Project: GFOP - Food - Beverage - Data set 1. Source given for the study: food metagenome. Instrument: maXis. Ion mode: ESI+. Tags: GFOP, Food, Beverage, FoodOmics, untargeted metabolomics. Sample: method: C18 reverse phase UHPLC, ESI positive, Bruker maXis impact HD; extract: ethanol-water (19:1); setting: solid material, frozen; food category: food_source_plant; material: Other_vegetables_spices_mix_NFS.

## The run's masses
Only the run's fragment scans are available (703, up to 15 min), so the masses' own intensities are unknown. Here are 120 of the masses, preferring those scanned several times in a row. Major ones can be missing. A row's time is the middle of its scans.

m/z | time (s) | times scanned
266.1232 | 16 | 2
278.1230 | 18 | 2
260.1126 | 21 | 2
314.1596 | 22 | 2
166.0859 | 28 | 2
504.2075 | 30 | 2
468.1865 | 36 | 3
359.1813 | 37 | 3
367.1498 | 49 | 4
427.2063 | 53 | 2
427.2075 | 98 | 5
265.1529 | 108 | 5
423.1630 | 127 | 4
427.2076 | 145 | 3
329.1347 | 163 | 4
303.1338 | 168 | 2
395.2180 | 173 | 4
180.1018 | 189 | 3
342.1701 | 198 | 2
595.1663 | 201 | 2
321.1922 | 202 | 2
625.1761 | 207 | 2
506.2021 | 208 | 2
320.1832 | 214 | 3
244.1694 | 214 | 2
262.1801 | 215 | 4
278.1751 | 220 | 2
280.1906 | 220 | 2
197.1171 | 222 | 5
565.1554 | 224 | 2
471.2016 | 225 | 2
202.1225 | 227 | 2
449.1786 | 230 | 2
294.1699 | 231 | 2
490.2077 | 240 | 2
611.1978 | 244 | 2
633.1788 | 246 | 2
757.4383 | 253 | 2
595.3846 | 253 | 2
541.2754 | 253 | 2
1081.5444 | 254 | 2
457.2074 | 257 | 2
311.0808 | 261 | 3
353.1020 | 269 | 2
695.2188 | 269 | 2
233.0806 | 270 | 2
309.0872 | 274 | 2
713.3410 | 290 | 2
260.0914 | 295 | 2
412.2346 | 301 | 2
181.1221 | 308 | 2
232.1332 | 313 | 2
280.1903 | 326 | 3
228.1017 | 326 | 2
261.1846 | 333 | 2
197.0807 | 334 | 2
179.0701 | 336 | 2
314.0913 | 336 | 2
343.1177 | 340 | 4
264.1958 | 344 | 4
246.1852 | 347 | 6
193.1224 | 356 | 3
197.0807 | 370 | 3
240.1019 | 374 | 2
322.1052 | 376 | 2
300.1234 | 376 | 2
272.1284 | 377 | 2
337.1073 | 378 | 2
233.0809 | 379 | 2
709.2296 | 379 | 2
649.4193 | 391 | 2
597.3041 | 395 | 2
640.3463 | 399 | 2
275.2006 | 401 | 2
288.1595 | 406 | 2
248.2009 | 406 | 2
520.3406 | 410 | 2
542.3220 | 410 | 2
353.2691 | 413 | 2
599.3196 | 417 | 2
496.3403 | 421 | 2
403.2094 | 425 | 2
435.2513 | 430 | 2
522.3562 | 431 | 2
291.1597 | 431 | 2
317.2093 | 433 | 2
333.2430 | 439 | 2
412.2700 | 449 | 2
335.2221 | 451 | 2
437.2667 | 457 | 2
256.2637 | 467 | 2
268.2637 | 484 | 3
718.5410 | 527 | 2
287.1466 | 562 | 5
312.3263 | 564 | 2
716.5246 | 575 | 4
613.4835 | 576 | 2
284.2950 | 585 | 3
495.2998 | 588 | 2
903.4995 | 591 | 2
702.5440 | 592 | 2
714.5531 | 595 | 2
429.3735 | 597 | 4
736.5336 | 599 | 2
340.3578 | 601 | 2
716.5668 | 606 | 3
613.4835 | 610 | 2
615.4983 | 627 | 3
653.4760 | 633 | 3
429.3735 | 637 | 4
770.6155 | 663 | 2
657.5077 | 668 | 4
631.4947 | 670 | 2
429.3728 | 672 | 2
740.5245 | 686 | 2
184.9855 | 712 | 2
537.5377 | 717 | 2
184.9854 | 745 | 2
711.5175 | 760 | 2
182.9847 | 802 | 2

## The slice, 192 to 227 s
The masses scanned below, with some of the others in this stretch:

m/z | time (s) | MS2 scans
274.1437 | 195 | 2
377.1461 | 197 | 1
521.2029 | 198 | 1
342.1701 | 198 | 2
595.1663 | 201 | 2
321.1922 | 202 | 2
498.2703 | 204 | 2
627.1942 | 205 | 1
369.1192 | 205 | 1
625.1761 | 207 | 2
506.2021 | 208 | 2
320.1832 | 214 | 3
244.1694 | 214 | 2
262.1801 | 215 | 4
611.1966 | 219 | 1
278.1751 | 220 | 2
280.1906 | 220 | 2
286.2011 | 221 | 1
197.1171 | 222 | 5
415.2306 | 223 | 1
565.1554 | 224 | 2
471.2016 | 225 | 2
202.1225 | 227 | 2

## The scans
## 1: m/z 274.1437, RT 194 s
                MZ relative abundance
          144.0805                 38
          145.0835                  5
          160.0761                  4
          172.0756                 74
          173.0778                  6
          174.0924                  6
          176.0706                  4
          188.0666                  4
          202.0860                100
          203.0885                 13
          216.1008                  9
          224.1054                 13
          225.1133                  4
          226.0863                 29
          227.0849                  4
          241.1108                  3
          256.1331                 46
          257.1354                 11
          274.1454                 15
C16H20NO3+; most likely C16H19NO3 as [M+H]+. No structure assigned. Confidence 0.93. Likely class: Quinolines and derivatives.
Candidates, with the chance of each: COc1c(CC2OC2(C)C)c(=O)n(C)c2ccccc12 as [M+H]+, p=14% | Edulinine, COc1c(CC(O)C(C)(C)O)c(=O)n(C)c2ccccc12 as [M+H-H2O]+, p=11% | Orijanone, COc1c(CC(=O)C(C)C)c(=O)n(C)c2ccccc12 as [M+H]+, p=11% | COc1c2c(nc3c(C)cccc13)OC(C(C)(C)O)C2 as [M+H]+ (in silico), p=6% | other, p=58%
Fragment ions: 144.0805 = C10H10N+ | 172.0756 = C11H10NO+ | 202.0860 = C12H12NO2+ loss of C4H8O | 216.1008 = C13H14NO2+ loss of C3H6O | 226.0863 = C14H12NO2+ | 256.1331 = C16H18NO2+ loss of H2O | 274.1454 = C16H20NO3+ precursor

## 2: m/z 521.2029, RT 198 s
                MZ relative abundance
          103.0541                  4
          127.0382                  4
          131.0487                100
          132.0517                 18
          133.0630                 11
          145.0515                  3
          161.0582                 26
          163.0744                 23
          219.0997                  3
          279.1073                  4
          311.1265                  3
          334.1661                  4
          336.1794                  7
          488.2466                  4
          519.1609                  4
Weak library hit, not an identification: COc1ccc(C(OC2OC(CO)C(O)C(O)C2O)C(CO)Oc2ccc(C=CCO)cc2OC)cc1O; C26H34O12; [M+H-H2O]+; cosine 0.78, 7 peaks.

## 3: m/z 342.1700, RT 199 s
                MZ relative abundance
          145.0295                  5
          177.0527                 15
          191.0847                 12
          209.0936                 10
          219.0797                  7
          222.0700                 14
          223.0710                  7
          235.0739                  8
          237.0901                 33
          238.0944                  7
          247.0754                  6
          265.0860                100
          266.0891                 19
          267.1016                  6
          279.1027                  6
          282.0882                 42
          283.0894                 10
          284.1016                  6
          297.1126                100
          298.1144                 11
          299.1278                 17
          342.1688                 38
Composition C20H24NO4+; not identified further. Confidence 1.00. Likely class: Aporphines.
Fragment ions: 191.0847 = C15H11+ | 237.0901 = C16H13O2+ | 247.0754 = C17H11O2+ | 265.0860 = C17H13O3+ | 267.1016 = C17H15O3+ loss of C3H9NO | 282.0882 = C17H14O4+• | 297.1126 = C18H17O4+ loss of C2H7N | 299.1278 = C18H19O4+ loss of C2H5N | 342.1688 = C20H24NO4+ precursor

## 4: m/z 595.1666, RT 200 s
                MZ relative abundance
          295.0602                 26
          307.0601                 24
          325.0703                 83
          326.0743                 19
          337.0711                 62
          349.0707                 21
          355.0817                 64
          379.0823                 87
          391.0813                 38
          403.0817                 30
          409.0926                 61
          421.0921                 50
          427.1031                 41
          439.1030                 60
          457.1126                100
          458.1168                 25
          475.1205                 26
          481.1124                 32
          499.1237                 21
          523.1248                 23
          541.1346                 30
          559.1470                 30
Level 2: Vicenin 2 | C27H30O15 | [M+H]+ | O=c1cc(-c2ccc(O)cc2)oc2c(C3OC(CO)C(O)C(O)C3O)c(O)c(C3OC(CO)C(O)C(O)C3O)c(O)c12 Alternative with the same formula: 5,7-dihydroxy-3-(4-hydroxyphenyl)-6,8-bis[3,4,5-trihydroxy-6-(hydroxymethyl)oxan-2-yl]chromen-4-one (O=c1c(-c2ccc(O)cc2)coc2c(C3OC(CO)C(O)C(O)C3O)c(O)c(C3OC(CO)C(O)C(O)C3O)c(O)c12). (Phenylpropanoids and polyketides > Flavonoids).
Fragment ions: 295.0602 = C17H11O5+ | 307.0601 = C18H11O5+ | 325.0703 = C18H13O6+ | 337.0711 = C19H13O6+ | 355.0817 = C19H15O7+ | 427.1031 = C22H19O9+ | 457.1126 = C23H21O10+ | 475.1205 = C23H23O11+ | 481.1124 = C25H21O10+ | 499.1237 = C25H23O11+ | 523.1248 = C27H23O11+ | 541.1346 = C27H25O12+ loss of 3 H2O

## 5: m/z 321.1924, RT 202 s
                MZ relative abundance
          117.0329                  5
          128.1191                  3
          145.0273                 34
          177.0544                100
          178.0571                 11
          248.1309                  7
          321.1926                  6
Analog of Feruloyl agmatine (COc1cc(C=CC(=O)NCCCCN=C(N)N)ccc1O); mass difference +14.0157, +CH2. So [M+H]+ of C16H24N4O3. Suggests one more CH2 (methylated form or homolog). The formula is firmer than the structure.
Fragment ions: 117.0329 = C8H5O+ | 145.0273 = C9H5O2+ | 177.0544 = C10H9O3+ | 321.1926 = C16H25N4O3+ precursor

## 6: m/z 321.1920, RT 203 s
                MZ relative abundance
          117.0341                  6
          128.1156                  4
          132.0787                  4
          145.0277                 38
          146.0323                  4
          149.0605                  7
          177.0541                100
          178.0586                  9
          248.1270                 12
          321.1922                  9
C16H25N4O3+; most likely C16H24N4O3 as [M+H]+. No structure assigned. Confidence 0.97. Likely class: Cinnamic acids and derivatives.
Candidates for C16H24N4O3 [M+H]+, with the chance of each: CN=C(N)NCCCCNC(=O)C=Cc1ccc(O)c(OC)c1 (in silico), p=20% | other, p=80%
Fragment ions: 117.0341 = C8H5O+ | 145.0277 = C9H5O2+ | 149.0605 = C9H9O2+ | 177.0541 = C10H9O3+ | 248.1270 = C14H18NO3+ loss of C2H7N3 | 321.1922 = C16H25N4O3+ precursor

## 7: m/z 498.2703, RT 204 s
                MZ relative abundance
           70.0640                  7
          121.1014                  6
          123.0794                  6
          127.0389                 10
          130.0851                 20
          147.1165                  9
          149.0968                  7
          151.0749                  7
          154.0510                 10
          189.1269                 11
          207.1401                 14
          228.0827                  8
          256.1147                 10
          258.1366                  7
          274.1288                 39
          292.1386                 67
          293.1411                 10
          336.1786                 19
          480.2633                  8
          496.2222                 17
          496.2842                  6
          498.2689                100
Fragments with one fitting formula: 147.1165 C11H15+, 127.0389 C6H7O3+, 121.1014 C9H13+.

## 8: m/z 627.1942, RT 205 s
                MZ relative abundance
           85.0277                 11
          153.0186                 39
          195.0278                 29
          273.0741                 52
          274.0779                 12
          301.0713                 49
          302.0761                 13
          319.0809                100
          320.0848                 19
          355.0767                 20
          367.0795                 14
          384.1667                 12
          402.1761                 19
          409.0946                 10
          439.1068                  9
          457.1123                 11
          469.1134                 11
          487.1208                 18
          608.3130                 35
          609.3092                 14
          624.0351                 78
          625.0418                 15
C28H35O16+; most likely C28H34O16 as [M+H]+. No structure assigned.

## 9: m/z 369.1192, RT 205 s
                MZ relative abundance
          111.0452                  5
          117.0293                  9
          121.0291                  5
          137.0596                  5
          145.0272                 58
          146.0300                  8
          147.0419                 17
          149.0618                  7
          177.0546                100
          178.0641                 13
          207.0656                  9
C17H21O9+; most likely C17H20O9 as [M+H]+. No structure assigned. A better scan would help confirm this. Confidence 0.74.
Fragment ions: 121.0291 = C7H5O2+ | 137.0596 = C8H9O2+ | 145.0272 = C9H5O2+ | 177.0546 = C10H9O3+ | 207.0656 = C11H11O4+

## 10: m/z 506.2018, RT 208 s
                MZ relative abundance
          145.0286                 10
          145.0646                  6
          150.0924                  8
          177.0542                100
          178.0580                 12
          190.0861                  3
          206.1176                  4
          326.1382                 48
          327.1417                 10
C25H32NO10+; most likely C25H31NO10 as [M+H]+. No structure assigned. Confidence 0.99. Likely class: Fatty Acyls.
Fragment ions: 145.0286 = C9H5O2+ | 145.0646 = C10H9O+ | 177.0542 = C10H9O3+ | 206.1176 = C12H16NO2+ | 326.1382 = C19H20NO4+

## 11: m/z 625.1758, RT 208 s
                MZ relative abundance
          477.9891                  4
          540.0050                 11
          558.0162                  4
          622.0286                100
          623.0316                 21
Composition C28H33O16+; not identified further. Much of the strong signal is not assigned to this ion.

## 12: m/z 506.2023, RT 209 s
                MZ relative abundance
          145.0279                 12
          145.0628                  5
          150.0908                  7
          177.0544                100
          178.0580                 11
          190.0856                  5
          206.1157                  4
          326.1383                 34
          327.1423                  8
C25H32NO10+; most likely C25H31NO10 as [M+H]+. No structure assigned. Confidence 0.99. Likely class: Fatty Acyls.
Fragment ions: 145.0279 = C9H5O2+ | 150.0908 = C9H12NO+ | 177.0544 = C10H9O3+ | 190.0856 = C11H12NO2+ | 326.1383 = C19H20NO4+

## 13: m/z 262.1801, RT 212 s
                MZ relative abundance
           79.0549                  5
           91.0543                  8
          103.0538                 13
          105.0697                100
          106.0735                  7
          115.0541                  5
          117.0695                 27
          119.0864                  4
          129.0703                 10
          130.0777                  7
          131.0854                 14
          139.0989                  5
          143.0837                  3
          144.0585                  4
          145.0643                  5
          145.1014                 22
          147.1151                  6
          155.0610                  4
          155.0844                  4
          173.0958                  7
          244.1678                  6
Composition C16H24NO2+; not identified further. Confidence 0.99.
Fragment ions: 79.0549 = C6H7+ | 91.0543 = C7H7+ | 103.0538 = C8H7+ | 105.0697 = C8H9+ | 115.0541 = C9H7+ | 117.0695 = C9H9+ | 129.0703 = C10H9+ | 131.0854 = C10H11+ | 145.0643 = C10H9O+ | 145.1014 = C11H13+ | 173.0958 = C12H13O+ loss of C4H11NO

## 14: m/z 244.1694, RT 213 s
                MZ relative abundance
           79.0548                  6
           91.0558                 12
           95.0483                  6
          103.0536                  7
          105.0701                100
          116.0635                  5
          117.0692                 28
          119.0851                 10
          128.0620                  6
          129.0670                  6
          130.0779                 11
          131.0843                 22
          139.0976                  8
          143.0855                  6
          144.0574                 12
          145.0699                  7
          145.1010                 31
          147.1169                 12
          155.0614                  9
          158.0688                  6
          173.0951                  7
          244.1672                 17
Composition C16H22NO+; not identified further. Confidence 0.99.
Fragment ions: 79.0548 = C6H7+ | 95.0483 = C6H7O+ | 103.0536 = C8H7+ | 105.0701 = C8H9+ | 117.0692 = C9H9+ | 119.0851 = C9H11+ | 130.0779 = C10H10+• | 143.0855 = C11H11+ | 144.0574 = C10H8O+• | 145.1010 = C11H13+ loss of C5H9NO | 147.1169 = C11H15+ loss of C5H7NO | 173.0951 = C12H13O+ loss of C4H9N | 244.1672 = C16H22NO+ precursor

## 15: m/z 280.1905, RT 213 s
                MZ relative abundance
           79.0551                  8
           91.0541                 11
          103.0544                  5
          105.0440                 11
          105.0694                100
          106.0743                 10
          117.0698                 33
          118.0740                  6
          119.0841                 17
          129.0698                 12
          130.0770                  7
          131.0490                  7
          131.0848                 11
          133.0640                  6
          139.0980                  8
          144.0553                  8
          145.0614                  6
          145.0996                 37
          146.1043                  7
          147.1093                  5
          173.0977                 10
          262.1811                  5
Composition C16H26NO3+; not identified further. Confidence 0.99.
Fragment ions: 79.0551 = C6H7+ | 91.0541 = C7H7+ | 103.0544 = C8H7+ | 105.0694 = C8H9+ | 117.0698 = C9H9+ | 129.0698 = C10H9+ | 131.0490 = C9H7O+ | 131.0848 = C10H11+ | 133.0640 = C9H9O+

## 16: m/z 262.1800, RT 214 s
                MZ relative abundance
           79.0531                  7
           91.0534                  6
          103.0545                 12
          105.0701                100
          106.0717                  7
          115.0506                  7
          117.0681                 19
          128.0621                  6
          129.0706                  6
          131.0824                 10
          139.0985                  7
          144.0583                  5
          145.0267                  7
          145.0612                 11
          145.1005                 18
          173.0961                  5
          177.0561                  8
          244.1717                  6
Composition C16H24NO2+; not identified further. Another ion of the same compound would help confirm this. Confidence 0.96.
Fragment ions: 91.0534 = C7H7+ | 103.0545 = C8H7+ | 105.0701 = C8H9+ | 129.0706 = C10H9+ | 145.1005 = C11H13+ | 173.0961 = C12H13O+ loss of C4H11NO

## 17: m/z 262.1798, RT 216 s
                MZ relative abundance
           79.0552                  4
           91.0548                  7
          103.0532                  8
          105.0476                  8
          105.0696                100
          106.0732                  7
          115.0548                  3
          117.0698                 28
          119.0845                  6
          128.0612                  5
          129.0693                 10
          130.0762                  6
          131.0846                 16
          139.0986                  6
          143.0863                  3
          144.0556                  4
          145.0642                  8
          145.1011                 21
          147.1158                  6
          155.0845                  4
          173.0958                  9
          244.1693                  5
Composition C16H24NO2+; not identified further. Confidence 0.99.
Fragment ions: 91.0548 = C7H7+ | 103.0532 = C8H7+ | 105.0696 = C8H9+ | 117.0698 = C9H9+ | 119.0845 = C9H11+ | 129.0693 = C10H9+ | 131.0846 = C10H11+ | 145.0642 = C10H9O+ | 145.1011 = C11H13+ | 147.1158 = C11H15+ | 173.0958 = C12H13O+ loss of C4H11NO | 244.1693 = C16H22NO+ loss of H2O

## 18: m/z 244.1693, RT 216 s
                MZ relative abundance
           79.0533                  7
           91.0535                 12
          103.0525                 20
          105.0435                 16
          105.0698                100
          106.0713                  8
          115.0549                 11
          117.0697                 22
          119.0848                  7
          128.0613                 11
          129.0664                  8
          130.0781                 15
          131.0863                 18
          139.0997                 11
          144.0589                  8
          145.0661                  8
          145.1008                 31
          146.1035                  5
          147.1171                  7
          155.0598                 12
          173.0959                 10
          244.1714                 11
Composition C16H22NO+; not identified further. Confidence 0.99.
Fragment ions: 79.0533 = C6H7+ | 91.0535 = C7H7+ | 105.0698 = C8H9+ | 115.0549 = C9H7+ | 117.0697 = C9H9+ | 119.0848 = C9H11+ | 128.0613 = C10H8+• | 130.0781 = C10H10+• | 131.0863 = C10H11+ | 145.1008 = C11H13+ loss of C5H9NO | 147.1171 = C11H15+ loss of C5H7NO | 173.0959 = C12H13O+ loss of C4H9N | 244.1714 = C16H22NO+ precursor

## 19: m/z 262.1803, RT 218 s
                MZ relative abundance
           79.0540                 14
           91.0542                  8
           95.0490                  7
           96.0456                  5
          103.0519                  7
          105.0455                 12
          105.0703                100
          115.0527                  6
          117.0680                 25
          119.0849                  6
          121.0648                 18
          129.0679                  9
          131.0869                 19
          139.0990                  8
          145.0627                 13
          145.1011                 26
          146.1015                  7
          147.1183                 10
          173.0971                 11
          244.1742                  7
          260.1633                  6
Composition C16H24NO2+; not identified further. Confidence 0.99.
Fragment ions: 79.0540 = C6H7+ | 91.0542 = C7H7+ | 95.0490 = C6H7O+ | 105.0703 = C8H9+ | 119.0849 = C9H11+ | 121.0648 = C8H9O+ | 145.1011 = C11H13+

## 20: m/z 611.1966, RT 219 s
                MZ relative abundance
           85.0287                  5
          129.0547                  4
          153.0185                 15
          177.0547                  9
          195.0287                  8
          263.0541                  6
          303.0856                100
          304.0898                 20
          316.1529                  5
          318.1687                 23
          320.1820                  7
Tentatively Hesperidin, COc1ccc(C2CC(=O)c3c(O)cc(OC4OC(COC5OC(C)C(O)C(O)C5O)C(O)C(O)C4O)cc3O2)cc1O or a related isomer (C28H34O15, [M+H]+). Confidence 0.50. Likely class: Flavonoids.
Fragment ions: 85.0287 = C4H5O2+ | 153.0185 = C7H5O4+ | 177.0547 = C10H9O3+ | 195.0287 = C9H7O5+ | 263.0541 = C13H11O6+ | 303.0856 = C16H15O6+

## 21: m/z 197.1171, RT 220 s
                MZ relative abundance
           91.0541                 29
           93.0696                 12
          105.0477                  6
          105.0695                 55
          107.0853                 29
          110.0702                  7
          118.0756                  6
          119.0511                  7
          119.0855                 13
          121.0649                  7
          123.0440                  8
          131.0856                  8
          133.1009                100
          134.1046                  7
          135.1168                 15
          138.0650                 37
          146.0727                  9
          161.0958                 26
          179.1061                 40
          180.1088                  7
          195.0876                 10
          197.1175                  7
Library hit: Loliolide; C11H16O3; [M+H]+; CC1(C)CC(O)CC2(C)OC(=O)C=C12. (Benzofurans).
Fragment ions: 91.0541 = C7H7+ | 93.0696 = C7H9+ | 105.0695 = C8H9+ loss of C3H8O3 | 107.0853 = C8H11+ loss of C3H6O3 | 119.0855 = C9H11+ loss of C2H6O3 | 121.0649 = C8H9O+ loss of C3H8O2 | 123.0440 = C7H7O2+ loss of C4H10O | 131.0856 = C10H11+ | 133.1009 = C10H13+ loss of CH2O2 + H2O | 135.1168 = C10H15+ loss of CH2O3 | 161.0958 = C11H13O+ loss of 2 H2O | 179.1061 = C11H15O2+ loss of H2O | 197.1175 = C11H17O3+ precursor

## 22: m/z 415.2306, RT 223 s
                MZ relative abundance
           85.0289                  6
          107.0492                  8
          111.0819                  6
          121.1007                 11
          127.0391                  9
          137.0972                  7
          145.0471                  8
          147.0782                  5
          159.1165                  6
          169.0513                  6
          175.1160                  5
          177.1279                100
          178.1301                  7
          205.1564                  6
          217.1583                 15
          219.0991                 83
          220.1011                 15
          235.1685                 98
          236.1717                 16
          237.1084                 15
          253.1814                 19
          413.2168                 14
C21H35O8+; most likely C21H34O8 as [M+H]+. No structure assigned. Confidence 0.95. Likely class: Prenol lipids.
Fragment ions: 85.0289 = C4H5O2+ | 107.0492 = C7H7O+ | 121.1007 = C9H13+ | 127.0391 = C6H7O3+ | 159.1165 = C12H15+ | 177.1279 = C12H17O+ | 217.1583 = C15H21O+ | 235.1685 = C15H23O2+

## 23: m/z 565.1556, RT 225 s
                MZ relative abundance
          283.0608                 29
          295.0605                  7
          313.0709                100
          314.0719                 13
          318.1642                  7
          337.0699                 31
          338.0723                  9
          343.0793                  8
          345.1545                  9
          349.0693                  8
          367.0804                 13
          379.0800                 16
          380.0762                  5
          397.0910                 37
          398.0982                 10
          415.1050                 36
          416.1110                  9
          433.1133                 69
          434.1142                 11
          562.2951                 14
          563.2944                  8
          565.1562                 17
C26H29O14+; most likely C26H28O14 as [M+H]+. No structure assigned. Confidence 0.95.
Candidates for C26H28O14 [M+H]+, with the chance of each: O=c1cc(-c2ccc(O)cc2)oc2c(C3OC(CO)C(O)C(O)C3OC3OCC(O)C(O)C3O)c(O)cc(O)c12, p=34% | Isovitexin 2''-O-arabinoside, O=c1cc(-c2ccc(O)cc2)oc2cc(O)c(C3OC(CO)C(O)C(O)C3OC3OCC(O)C(O)C3O)c(O)c12, p=13% | other, p=53%
Fragment ions: 283.0608 = C16H11O5+ | 295.0605 = C17H11O5+ | 313.0709 = C17H13O6+ | 337.0699 = C19H13O6+ | 343.0793 = C18H15O7+ | 367.0804 = C20H15O7+ | 397.0910 = C21H17O8+ | 398.0982 = C21H18O8+• | 433.1133 = C21H21O10+ | 565.1562 = C26H29O14+ precursor

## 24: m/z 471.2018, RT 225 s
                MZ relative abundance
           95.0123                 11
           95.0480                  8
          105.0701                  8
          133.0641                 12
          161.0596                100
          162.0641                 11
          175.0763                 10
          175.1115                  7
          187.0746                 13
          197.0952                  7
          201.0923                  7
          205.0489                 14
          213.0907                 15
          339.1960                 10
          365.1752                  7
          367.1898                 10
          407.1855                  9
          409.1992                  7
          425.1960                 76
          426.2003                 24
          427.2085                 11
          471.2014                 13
C26H30O8, [M+H]+: Limonin or an isomer (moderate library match). CC1(C)OC2CC(=O)OCC23C1CC(=O)C1(C)C3CCC2(C)C(c3ccoc3)OC(=O)C3OC321. Compound class: Prenol lipids.
Fragment ions: 95.0123 = C5H3O2+ | 95.0480 = C6H7O+ | 105.0701 = C8H9+ | 133.0641 = C9H9O+ | 161.0596 = C10H9O2+ | 187.0746 = C12H11O2+ | 197.0952 = C14H13O+ | 205.0489 = C11H9O4+ | 213.0907 = C14H13O2+ | 339.1960 = C22H27O3+ | 365.1752 = C23H25O4+ | 367.1898 = C23H27O4+ | 407.1855 = C25H27O5+ loss of CH2O2 + H2O | 409.1992 = C25H29O5+ loss of CH2O3 | 425.1960 = C25H29O6+ loss of CH2O2 | 471.2014 = C26H31O8+ precursor

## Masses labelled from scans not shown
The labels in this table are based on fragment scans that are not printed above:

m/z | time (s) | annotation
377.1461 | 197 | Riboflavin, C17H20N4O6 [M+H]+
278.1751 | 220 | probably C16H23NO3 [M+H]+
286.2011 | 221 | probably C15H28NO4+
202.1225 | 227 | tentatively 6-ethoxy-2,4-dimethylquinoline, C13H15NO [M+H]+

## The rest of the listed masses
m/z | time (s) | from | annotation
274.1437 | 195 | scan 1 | probably C16H19NO3 [M+H]+
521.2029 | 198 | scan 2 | not assigned
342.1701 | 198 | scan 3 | C20H24NO4+
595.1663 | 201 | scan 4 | putatively Vicenin 2 or an isomer, C27H30O15 [M+H]+
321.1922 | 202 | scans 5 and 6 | probably C16H24N4O3 [M+H]+
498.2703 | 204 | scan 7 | not assigned
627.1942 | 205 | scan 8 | probably C28H34O16 [M+H]+
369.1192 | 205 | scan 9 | probably C17H20O9 [M+H]+
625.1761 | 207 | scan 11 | probably C28H33O16+ (the spectrum may be mixed)
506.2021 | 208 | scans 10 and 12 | probably C25H31NO10 [M+H]+
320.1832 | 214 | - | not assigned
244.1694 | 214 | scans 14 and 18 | C16H22NO+
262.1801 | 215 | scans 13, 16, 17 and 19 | C16H24NO2+
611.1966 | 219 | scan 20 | tentatively Hesperidin or an isomer, C28H34O15 [M+H]+
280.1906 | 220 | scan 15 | C16H26NO3+
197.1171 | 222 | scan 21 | putatively Loliolide, C11H16O3 [M+H]+
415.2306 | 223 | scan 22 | probably C21H34O8 [M+H]+
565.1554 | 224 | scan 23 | probably C26H28O14 [M+H]+
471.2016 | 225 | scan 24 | tentatively Limonin or an isomer, C26H30O8 [M+H]+